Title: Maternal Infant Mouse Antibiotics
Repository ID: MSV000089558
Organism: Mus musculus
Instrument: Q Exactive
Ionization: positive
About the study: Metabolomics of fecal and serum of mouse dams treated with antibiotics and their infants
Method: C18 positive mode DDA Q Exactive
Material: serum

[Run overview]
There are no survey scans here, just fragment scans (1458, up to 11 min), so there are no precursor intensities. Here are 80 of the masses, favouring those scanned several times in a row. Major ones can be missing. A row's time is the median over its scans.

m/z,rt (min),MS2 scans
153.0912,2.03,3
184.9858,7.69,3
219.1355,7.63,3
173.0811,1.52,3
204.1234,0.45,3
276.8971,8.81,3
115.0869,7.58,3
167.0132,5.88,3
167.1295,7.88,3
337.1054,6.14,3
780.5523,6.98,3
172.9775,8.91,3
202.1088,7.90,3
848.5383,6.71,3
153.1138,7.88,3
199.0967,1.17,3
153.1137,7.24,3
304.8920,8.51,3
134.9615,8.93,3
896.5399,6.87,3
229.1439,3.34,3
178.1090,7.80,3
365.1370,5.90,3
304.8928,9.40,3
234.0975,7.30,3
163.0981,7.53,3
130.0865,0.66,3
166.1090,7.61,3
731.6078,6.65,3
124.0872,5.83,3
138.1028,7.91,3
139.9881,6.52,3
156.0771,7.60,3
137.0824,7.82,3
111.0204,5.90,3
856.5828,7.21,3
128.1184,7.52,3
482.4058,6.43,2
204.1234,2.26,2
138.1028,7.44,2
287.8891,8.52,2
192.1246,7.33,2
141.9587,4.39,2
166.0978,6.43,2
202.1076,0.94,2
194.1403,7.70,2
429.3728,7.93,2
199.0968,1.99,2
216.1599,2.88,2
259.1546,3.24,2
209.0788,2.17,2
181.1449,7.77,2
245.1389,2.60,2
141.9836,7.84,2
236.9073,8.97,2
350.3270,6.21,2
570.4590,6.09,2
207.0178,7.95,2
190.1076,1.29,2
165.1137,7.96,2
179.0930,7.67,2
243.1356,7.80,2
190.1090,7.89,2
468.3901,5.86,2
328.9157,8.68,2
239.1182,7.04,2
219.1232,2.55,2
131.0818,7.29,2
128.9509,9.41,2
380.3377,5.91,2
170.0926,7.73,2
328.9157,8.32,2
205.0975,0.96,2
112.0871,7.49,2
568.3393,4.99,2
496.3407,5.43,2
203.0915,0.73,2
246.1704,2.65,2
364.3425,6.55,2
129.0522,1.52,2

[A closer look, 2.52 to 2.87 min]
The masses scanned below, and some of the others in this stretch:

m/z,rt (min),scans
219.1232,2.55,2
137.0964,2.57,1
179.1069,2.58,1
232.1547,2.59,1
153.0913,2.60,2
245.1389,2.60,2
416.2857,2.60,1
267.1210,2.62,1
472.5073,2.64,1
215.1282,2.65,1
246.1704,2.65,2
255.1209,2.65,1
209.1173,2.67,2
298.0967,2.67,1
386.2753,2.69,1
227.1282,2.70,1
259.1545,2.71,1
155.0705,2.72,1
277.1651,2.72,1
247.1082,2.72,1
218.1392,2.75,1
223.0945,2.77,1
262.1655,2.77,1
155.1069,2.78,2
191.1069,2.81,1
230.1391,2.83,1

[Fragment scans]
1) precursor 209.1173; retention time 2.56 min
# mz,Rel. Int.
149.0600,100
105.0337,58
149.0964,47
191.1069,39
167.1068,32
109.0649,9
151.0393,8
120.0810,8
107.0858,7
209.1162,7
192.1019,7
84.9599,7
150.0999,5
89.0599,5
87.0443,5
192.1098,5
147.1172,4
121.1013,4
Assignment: Ion formula C12H17O3+; adduct and structure open. May be an in-source fragment.
Fragment ions: m/z 87.0443 C4H7O2+ | m/z 105.0337 C7H5O+ | m/z 107.0858 C8H11+ | m/z 109.0649 C7H9O+ | m/z 121.1013 C9H13+ | m/z 147.1172 C11H15+ | m/z 149.0600 C9H9O2+ | m/z 149.0964 C10H13O+ | m/z 151.0393 C8H7O3+ | m/z 167.1068 C10H15O2+ | m/z 191.1069 C12H15O2+ | m/z 209.1162 C12H17O3+ (precursor)

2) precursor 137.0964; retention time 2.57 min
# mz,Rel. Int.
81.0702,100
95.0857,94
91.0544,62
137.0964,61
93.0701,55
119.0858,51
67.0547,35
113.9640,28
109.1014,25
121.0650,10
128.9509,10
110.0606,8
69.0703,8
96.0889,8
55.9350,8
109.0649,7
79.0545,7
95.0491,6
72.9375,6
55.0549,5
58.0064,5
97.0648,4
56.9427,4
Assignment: Ion formula C9H13O+; adduct and structure open.
Fragment ions: m/z 55.0549 C4H7+ | m/z 67.0547 C5H7+ | m/z 69.0703 C5H9+ | m/z 79.0545 C6H7+ | m/z 81.0702 C6H9+ | m/z 91.0544 C7H7+ | m/z 93.0701 C7H9+ | m/z 95.0491 C6H7O+ | m/z 95.0857 C7H11+ | m/z 97.0648 C6H9O+ | m/z 109.0649 C7H9O+ | m/z 109.1014 C8H13+ | m/z 119.0858 C9H11+ | m/z 121.0650 C8H9O+ | m/z 137.0964 C9H13O+ (precursor)

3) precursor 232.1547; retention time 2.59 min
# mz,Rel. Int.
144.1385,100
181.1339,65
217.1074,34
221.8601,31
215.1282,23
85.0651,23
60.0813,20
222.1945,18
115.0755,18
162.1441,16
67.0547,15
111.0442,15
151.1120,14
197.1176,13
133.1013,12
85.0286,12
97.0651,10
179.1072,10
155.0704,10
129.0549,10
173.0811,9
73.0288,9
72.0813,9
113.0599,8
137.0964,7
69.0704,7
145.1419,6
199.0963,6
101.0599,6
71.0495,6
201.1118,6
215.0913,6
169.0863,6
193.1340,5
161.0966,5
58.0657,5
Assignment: Ion formula C11H22NO4+; adduct and structure open.
Fragment ions: m/z 58.0657 C3H8N+ | m/z 60.0813 C3H10N+ | m/z 67.0547 C5H7+ | m/z 69.0704 C5H9+ | m/z 71.0495 C4H7O+ | m/z 72.0813 C4H10N+ | m/z 73.0288 C3H5O2+ | m/z 85.0286 C4H5O2+ | m/z 85.0651 C5H9O+ | m/z 97.0651 C6H9O+ | m/z 101.0599 C5H9O2+ | m/z 111.0442 C6H7O2+ | m/z 113.0599 C6H9O2+ | m/z 115.0755 C6H11O2+ | m/z 129.0549 C6H9O3+ | m/z 133.1013 C10H13+ | m/z 137.0964 C9H13O+ | m/z 144.1385 C8H18NO+ | m/z 151.1120 C10H15O+ | m/z 155.0704 C8H11O3+ | m/z 161.0966 C11H13O+ | m/z 169.0863 C9H13O3+ | m/z 173.0811 C8H13O4+ | m/z 179.1072 C11H15O2+ | m/z 197.1176 C11H17O3+ | m/z 201.1118 C10H17O4+ | m/z 215.1282 C11H19O4+

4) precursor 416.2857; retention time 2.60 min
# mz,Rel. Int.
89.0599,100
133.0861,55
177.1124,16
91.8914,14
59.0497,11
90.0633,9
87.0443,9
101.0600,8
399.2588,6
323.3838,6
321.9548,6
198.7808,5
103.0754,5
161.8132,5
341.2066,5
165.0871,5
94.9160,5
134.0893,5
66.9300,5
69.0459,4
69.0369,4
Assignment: C18H42NO9+; most likely C18H38O9 as [M+NH4]+. No structure assigned. Class: Organooxygen compounds.
Possible structures for C18H38O9 [M+NH4]+ (probability): CC(O)COC(C)COCCOCCOCCOCCOCCOCCO (in silico), p=0.13 | COCCOCCOCCOCCOCCOCCOCCOCCCO, p=0.05 | COCCOCCOCCOCCOCCOCCOCCOCCOC, p=0.05 | CC(CO)OCC(C)OCCOCCOCCOCCOCCOCCO (in silico), p=0.03 | other, p=0.74
Fragment ions: m/z 59.0497 C3H7O+ | m/z 87.0443 C4H7O2+ | m/z 89.0599 C4H9O2+ | m/z 101.0600 C5H9O2+ | m/z 103.0754 C5H11O2+ | m/z 133.0861 C6H13O3+ | m/z 177.1124 C8H17O4+ | m/z 399.2588 C18H39O9+

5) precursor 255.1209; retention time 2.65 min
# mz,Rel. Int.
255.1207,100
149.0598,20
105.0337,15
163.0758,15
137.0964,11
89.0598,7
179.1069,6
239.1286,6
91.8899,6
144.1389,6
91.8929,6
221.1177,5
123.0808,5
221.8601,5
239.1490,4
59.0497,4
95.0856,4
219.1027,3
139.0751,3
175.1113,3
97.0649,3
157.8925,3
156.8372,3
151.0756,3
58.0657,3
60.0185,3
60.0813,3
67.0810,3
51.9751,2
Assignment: C11H20NaO5+; most likely C11H20O5 as [M+Na]+. No structure assigned. Another ion of the same compound would help confirm this.
Fragment ions: m/z 59.0497 C3H7O+ | m/z 89.0598 C4H9O2+ | m/z 95.0856 C7H11+ | m/z 97.0649 C6H9O+ | m/z 105.0337 C7H5O+ | m/z 123.0808 C8H11O+ | m/z 137.0964 C9H13O+ | m/z 139.0751 C8H11O2+ | m/z 149.0598 C9H9O2+ | m/z 151.0756 C9H11O2+ | m/z 163.0758 C10H11O2+ | m/z 179.1069 C11H15O2+ | m/z 255.1207 C11H20NaO5+ (precursor)

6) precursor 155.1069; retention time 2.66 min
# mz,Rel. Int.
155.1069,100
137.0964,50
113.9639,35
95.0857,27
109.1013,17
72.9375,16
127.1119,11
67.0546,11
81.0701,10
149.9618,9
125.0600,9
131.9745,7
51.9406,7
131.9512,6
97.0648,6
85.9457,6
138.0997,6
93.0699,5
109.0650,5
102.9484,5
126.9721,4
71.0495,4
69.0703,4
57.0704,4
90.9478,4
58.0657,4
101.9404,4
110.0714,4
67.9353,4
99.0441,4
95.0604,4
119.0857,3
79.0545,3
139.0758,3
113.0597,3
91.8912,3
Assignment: Ion formula C9H15O2+; adduct and structure open.
Possible structures for C9H14O2 [M+H]+ (probability): 5-pentyl-3H-furan-2-one, CCCCCC1=CCC(=O)O1, p=0.22 | Levodione, CC1CC(=O)CC(C)(C)C1=O, p=0.10 | other, p=0.68
Fragment ions: m/z 57.0704 C4H9+ | m/z 67.0546 C5H7+ | m/z 69.0703 C5H9+ | m/z 71.0495 C4H7O+ | m/z 79.0545 C6H7+ | m/z 81.0701 C6H9+ | m/z 93.0699 C7H9+ | m/z 95.0857 C7H11+ | m/z 97.0648 C6H9O+ | m/z 99.0441 C5H7O2+ | m/z 109.0650 C7H9O+ | m/z 109.1013 C8H13+ | m/z 113.0597 C6H9O2+ | m/z 119.0857 C9H11+ | m/z 125.0600 C7H9O2+ | m/z 127.1119 C8H15O+ | m/z 137.0964 C9H13O+ | m/z 139.0758 C8H11O2+ | m/z 155.1069 C9H15O2+ (precursor)

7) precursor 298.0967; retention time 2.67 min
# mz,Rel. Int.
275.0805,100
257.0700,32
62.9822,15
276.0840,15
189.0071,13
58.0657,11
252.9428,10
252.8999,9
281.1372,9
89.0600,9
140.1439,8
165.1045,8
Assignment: Fragments with one fitting formula: 140.1439 C9H18N+, 89.0600 C4H9O2+, 58.0657 C3H8N+.

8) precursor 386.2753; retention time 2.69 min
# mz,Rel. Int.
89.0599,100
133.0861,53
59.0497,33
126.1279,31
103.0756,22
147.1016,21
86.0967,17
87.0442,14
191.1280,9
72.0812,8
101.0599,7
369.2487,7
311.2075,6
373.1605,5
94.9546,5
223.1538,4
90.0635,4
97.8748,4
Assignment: Ion formula C17H40NO8+; adduct and structure open. Class: Organooxygen compounds.
Fragment ions: m/z 59.0497 C3H7O+ | m/z 87.0442 C4H7O2+ | m/z 89.0599 C4H9O2+ | m/z 101.0599 C5H9O2+ | m/z 103.0756 C5H11O2+ | m/z 133.0861 C6H13O3+ | m/z 147.1016 C7H15O3+ | m/z 191.1280 C9H19O4+ | m/z 223.1538 C10H23O5+ | m/z 311.2075 C14H31O7+ | m/z 369.2487 C17H37O8+

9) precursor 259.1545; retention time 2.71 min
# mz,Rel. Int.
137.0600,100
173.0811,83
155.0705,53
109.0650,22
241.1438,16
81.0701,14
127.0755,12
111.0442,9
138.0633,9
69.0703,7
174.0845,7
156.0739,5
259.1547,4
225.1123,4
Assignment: Ion formula C13H23O5+; adduct and structure open.
Fragment ions: m/z 69.0703 C5H9+ | m/z 81.0701 C6H9+ | m/z 109.0650 C7H9O+ | m/z 111.0442 C6H7O2+ | m/z 127.0755 C7H11O2+ | m/z 137.0600 C8H9O2+ | m/z 155.0705 C8H11O3+ | m/z 173.0811 C8H13O4+ | m/z 225.1123 C12H17O4+ | m/z 241.1438 C13H21O4+ | m/z 259.1547 C13H23O5+ (precursor)

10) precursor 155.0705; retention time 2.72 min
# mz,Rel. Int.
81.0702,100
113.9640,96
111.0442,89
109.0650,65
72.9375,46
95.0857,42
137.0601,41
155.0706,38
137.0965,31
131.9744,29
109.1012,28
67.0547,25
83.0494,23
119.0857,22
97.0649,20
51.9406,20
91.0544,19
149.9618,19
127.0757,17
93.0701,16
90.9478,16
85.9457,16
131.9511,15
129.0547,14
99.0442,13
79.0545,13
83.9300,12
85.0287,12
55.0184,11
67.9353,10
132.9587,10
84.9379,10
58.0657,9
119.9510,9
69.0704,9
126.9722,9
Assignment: Ion formula C8H11O3+; adduct and structure open.
Fragment ions: m/z 55.0184 C3H3O+ | m/z 67.0547 C5H7+ | m/z 69.0704 C5H9+ | m/z 79.0545 C6H7+ | m/z 81.0702 C6H9+ | m/z 83.0494 C5H7O+ | m/z 85.0287 C4H5O2+ | m/z 91.0544 C7H7+ | m/z 93.0701 C7H9+ | m/z 97.0649 C6H9O+ | m/z 99.0442 C5H7O2+ | m/z 109.0650 C7H9O+ | m/z 111.0442 C6H7O2+ | m/z 127.0757 C7H11O2+ | m/z 129.0547 C6H9O3+ | m/z 137.0601 C8H9O2+ | m/z 155.0706 C8H11O3+ (precursor)

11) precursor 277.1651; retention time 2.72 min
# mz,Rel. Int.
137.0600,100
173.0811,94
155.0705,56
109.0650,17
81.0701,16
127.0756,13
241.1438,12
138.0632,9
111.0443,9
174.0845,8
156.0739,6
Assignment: Ion formula probably C13H25O6+.
Fragment ions: m/z 81.0701 C6H9+ | m/z 109.0650 C7H9O+ | m/z 111.0443 C6H7O2+ | m/z 127.0756 C7H11O2+ | m/z 137.0600 C8H9O2+ | m/z 173.0811 C8H13O4+ | m/z 241.1438 C13H21O4+

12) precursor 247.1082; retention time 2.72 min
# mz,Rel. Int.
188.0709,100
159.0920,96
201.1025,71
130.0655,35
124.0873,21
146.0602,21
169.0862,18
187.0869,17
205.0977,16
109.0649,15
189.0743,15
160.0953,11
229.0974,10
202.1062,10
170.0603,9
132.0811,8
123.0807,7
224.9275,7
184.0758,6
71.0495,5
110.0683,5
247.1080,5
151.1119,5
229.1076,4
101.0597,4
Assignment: C13H14N2O3, [M+H]+: N-Acetyltryptophan or an isomer (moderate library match). CC(O)=NC(Cc1c[nH]c2ccccc12)C(=O)O. Belongs to Organic acids and derivatives / Carboxylic acids and derivatives.
Fragment ions: m/z 130.0655 C9H8N+ | m/z 132.0811 C9H10N+ | m/z 146.0602 C9H8NO+ | m/z 159.0920 C10H11N2+ | m/z 170.0603 C11H8NO+ | m/z 184.0758 C12H10NO+ | m/z 187.0869 C11H11N2O+ | m/z 188.0709 C11H10NO2+ | m/z 201.1025 C12H13N2O+ | m/z 205.0977 C11H13N2O2+ | m/z 229.0974 C13H13N2O2+ | m/z 247.1080 C13H15N2O3+ (precursor)

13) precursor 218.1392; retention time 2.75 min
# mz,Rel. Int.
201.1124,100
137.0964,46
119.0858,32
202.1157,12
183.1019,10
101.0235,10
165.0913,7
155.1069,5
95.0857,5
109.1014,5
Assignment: Ion formula C10H20NO4+; adduct and structure open.
Fragment ions: m/z 95.0857 C7H11+ | m/z 101.0235 C4H5O3+ | m/z 109.1014 C8H13+ | m/z 119.0858 C9H11+ | m/z 137.0964 C9H13O+ | m/z 155.1069 C9H15O2+ | m/z 165.0913 C10H13O2+ | m/z 183.1019 C10H15O3+ | m/z 201.1124 C10H17O4+

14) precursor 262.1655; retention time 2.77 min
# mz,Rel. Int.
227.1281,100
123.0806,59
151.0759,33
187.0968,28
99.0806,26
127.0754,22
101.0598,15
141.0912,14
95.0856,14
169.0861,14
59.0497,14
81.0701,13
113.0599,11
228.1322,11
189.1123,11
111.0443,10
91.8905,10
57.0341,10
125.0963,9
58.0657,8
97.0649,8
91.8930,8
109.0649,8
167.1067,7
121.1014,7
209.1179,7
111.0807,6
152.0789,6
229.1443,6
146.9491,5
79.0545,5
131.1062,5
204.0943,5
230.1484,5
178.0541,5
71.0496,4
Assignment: C12H24NO5+; most likely C12H20O5 as [M+NH4]+. No structure assigned.
Fragment ions: m/z 57.0341 C3H5O+ | m/z 59.0497 C3H7O+ | m/z 71.0496 C4H7O+ | m/z 79.0545 C6H7+ | m/z 81.0701 C6H9+ | m/z 95.0856 C7H11+ | m/z 97.0649 C6H9O+ | m/z 99.0806 C6H11O+ | m/z 101.0598 C5H9O2+ | m/z 109.0649 C7H9O+ | m/z 111.0443 C6H7O2+ | m/z 111.0807 C7H11O+ | m/z 113.0599 C6H9O2+ | m/z 121.1014 C9H13+ | m/z 123.0806 C8H11O+ | m/z 125.0963 C8H13O+ | m/z 127.0754 C7H11O2+ | m/z 131.1062 C7H15O2+ | m/z 141.0912 C8H13O2+ | m/z 151.0759 C9H11O2+ | m/z 167.1067 C10H15O2+ | m/z 169.0861 C9H13O3+ | m/z 187.0968 C9H15O4+ | m/z 189.1123 C9H17O4+ | m/z 209.1179 C12H17O3+ | m/z 227.1281 C12H19O4+

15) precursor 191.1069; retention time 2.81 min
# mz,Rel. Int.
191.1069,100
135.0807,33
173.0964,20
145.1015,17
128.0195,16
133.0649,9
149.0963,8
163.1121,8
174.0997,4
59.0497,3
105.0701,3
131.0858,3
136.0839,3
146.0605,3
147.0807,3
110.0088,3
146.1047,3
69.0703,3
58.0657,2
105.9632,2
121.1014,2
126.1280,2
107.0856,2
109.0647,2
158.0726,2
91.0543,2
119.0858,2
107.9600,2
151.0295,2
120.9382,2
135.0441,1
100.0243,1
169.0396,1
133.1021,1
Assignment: Ion formula C12H15O2+; adduct and structure open.
Fragment ions: m/z 59.0497 C3H7O+ | m/z 69.0703 C5H9+ | m/z 91.0543 C7H7+ | m/z 105.0701 C8H9+ | m/z 107.0856 C8H11+ | m/z 109.0647 C7H9O+ | m/z 119.0858 C9H11+ | m/z 121.1014 C9H13+ | m/z 131.0858 C10H11+ | m/z 133.0649 C9H9O+ | m/z 133.1021 C10H13+ | m/z 135.0441 C8H7O2+ | m/z 135.0807 C9H11O+ | m/z 145.1015 C11H13+ | m/z 147.0807 C10H11O+ | m/z 149.0963 C10H13O+ | m/z 163.1121 C11H15O+ | m/z 173.0964 C12H13O+ | m/z 191.1069 C12H15O2+ (precursor)

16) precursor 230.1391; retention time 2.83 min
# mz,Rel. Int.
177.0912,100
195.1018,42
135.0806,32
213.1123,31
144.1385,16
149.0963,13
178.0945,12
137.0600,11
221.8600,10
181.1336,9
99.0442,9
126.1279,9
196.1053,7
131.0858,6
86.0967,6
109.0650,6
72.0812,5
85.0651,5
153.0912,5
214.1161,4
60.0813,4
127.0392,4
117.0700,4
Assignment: Ion formula C11H20NO4+; adduct and structure open.
Fragment ions: m/z 85.0651 C5H9O+ | m/z 99.0442 C5H7O2+ | m/z 109.0650 C7H9O+ | m/z 117.0700 C9H9+ | m/z 127.0392 C6H7O3+ | m/z 131.0858 C10H11+ | m/z 135.0806 C9H11O+ | m/z 137.0600 C8H9O2+ | m/z 149.0963 C10H13O+ | m/z 153.0912 C9H13O2+ | m/z 177.0912 C11H13O2+ | m/z 195.1018 C11H15O3+ | m/z 213.1123 C11H17O4+

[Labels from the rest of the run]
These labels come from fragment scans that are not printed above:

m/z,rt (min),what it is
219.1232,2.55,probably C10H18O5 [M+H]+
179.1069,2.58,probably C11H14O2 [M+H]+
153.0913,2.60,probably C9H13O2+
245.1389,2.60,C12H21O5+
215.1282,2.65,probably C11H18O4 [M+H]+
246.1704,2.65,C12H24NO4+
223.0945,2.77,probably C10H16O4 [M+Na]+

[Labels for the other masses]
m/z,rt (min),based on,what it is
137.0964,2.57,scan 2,C9H13O+
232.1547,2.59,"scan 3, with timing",probably [M+NH4]+ of the molecule that gives 215.1282 (C11H18O4)
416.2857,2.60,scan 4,probably C18H38O9 [M+NH4]+
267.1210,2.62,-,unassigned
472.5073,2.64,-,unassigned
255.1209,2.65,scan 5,probably C11H20O5 [M+Na]+
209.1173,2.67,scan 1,C12H17O3+
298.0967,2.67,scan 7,unassigned
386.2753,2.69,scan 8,C17H40NO8+
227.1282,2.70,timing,probably [M+H-H2O]+ of the molecule that gives 262.1655 (C12H20O5)
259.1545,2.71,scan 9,C13H23O5+
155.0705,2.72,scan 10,C8H11O3+
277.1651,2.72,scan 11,tentatively C13H25O6+
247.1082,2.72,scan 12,"tentatively N-Acetyltryptophan or an isomer, C13H14N2O3 [M+H]+"
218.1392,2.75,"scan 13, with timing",probably [M+NH4]+ of the molecule that gives 223.0945 (C10H16O4)
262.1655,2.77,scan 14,probably C12H20O5 [M+NH4]+
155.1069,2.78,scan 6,C9H15O2+
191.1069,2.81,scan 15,C12H15O2+
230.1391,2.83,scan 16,C11H20NO4+

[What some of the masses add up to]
- At 2.65 min, 2 masses probably come from one molecule, C11H18O4: 215.1282 [M+H]+ and 232.1547 [M+NH4]+.
- At 2.77 min, 2 masses probably come from one molecule, C10H16O4: 223.0945 [M+Na]+ and 218.1392 [M+NH4]+.
- At 2.77 min, 2 masses probably come from one molecule, C12H20O5: 262.1655 [M+NH4]+ and 227.1282 [M+H-H2O]+.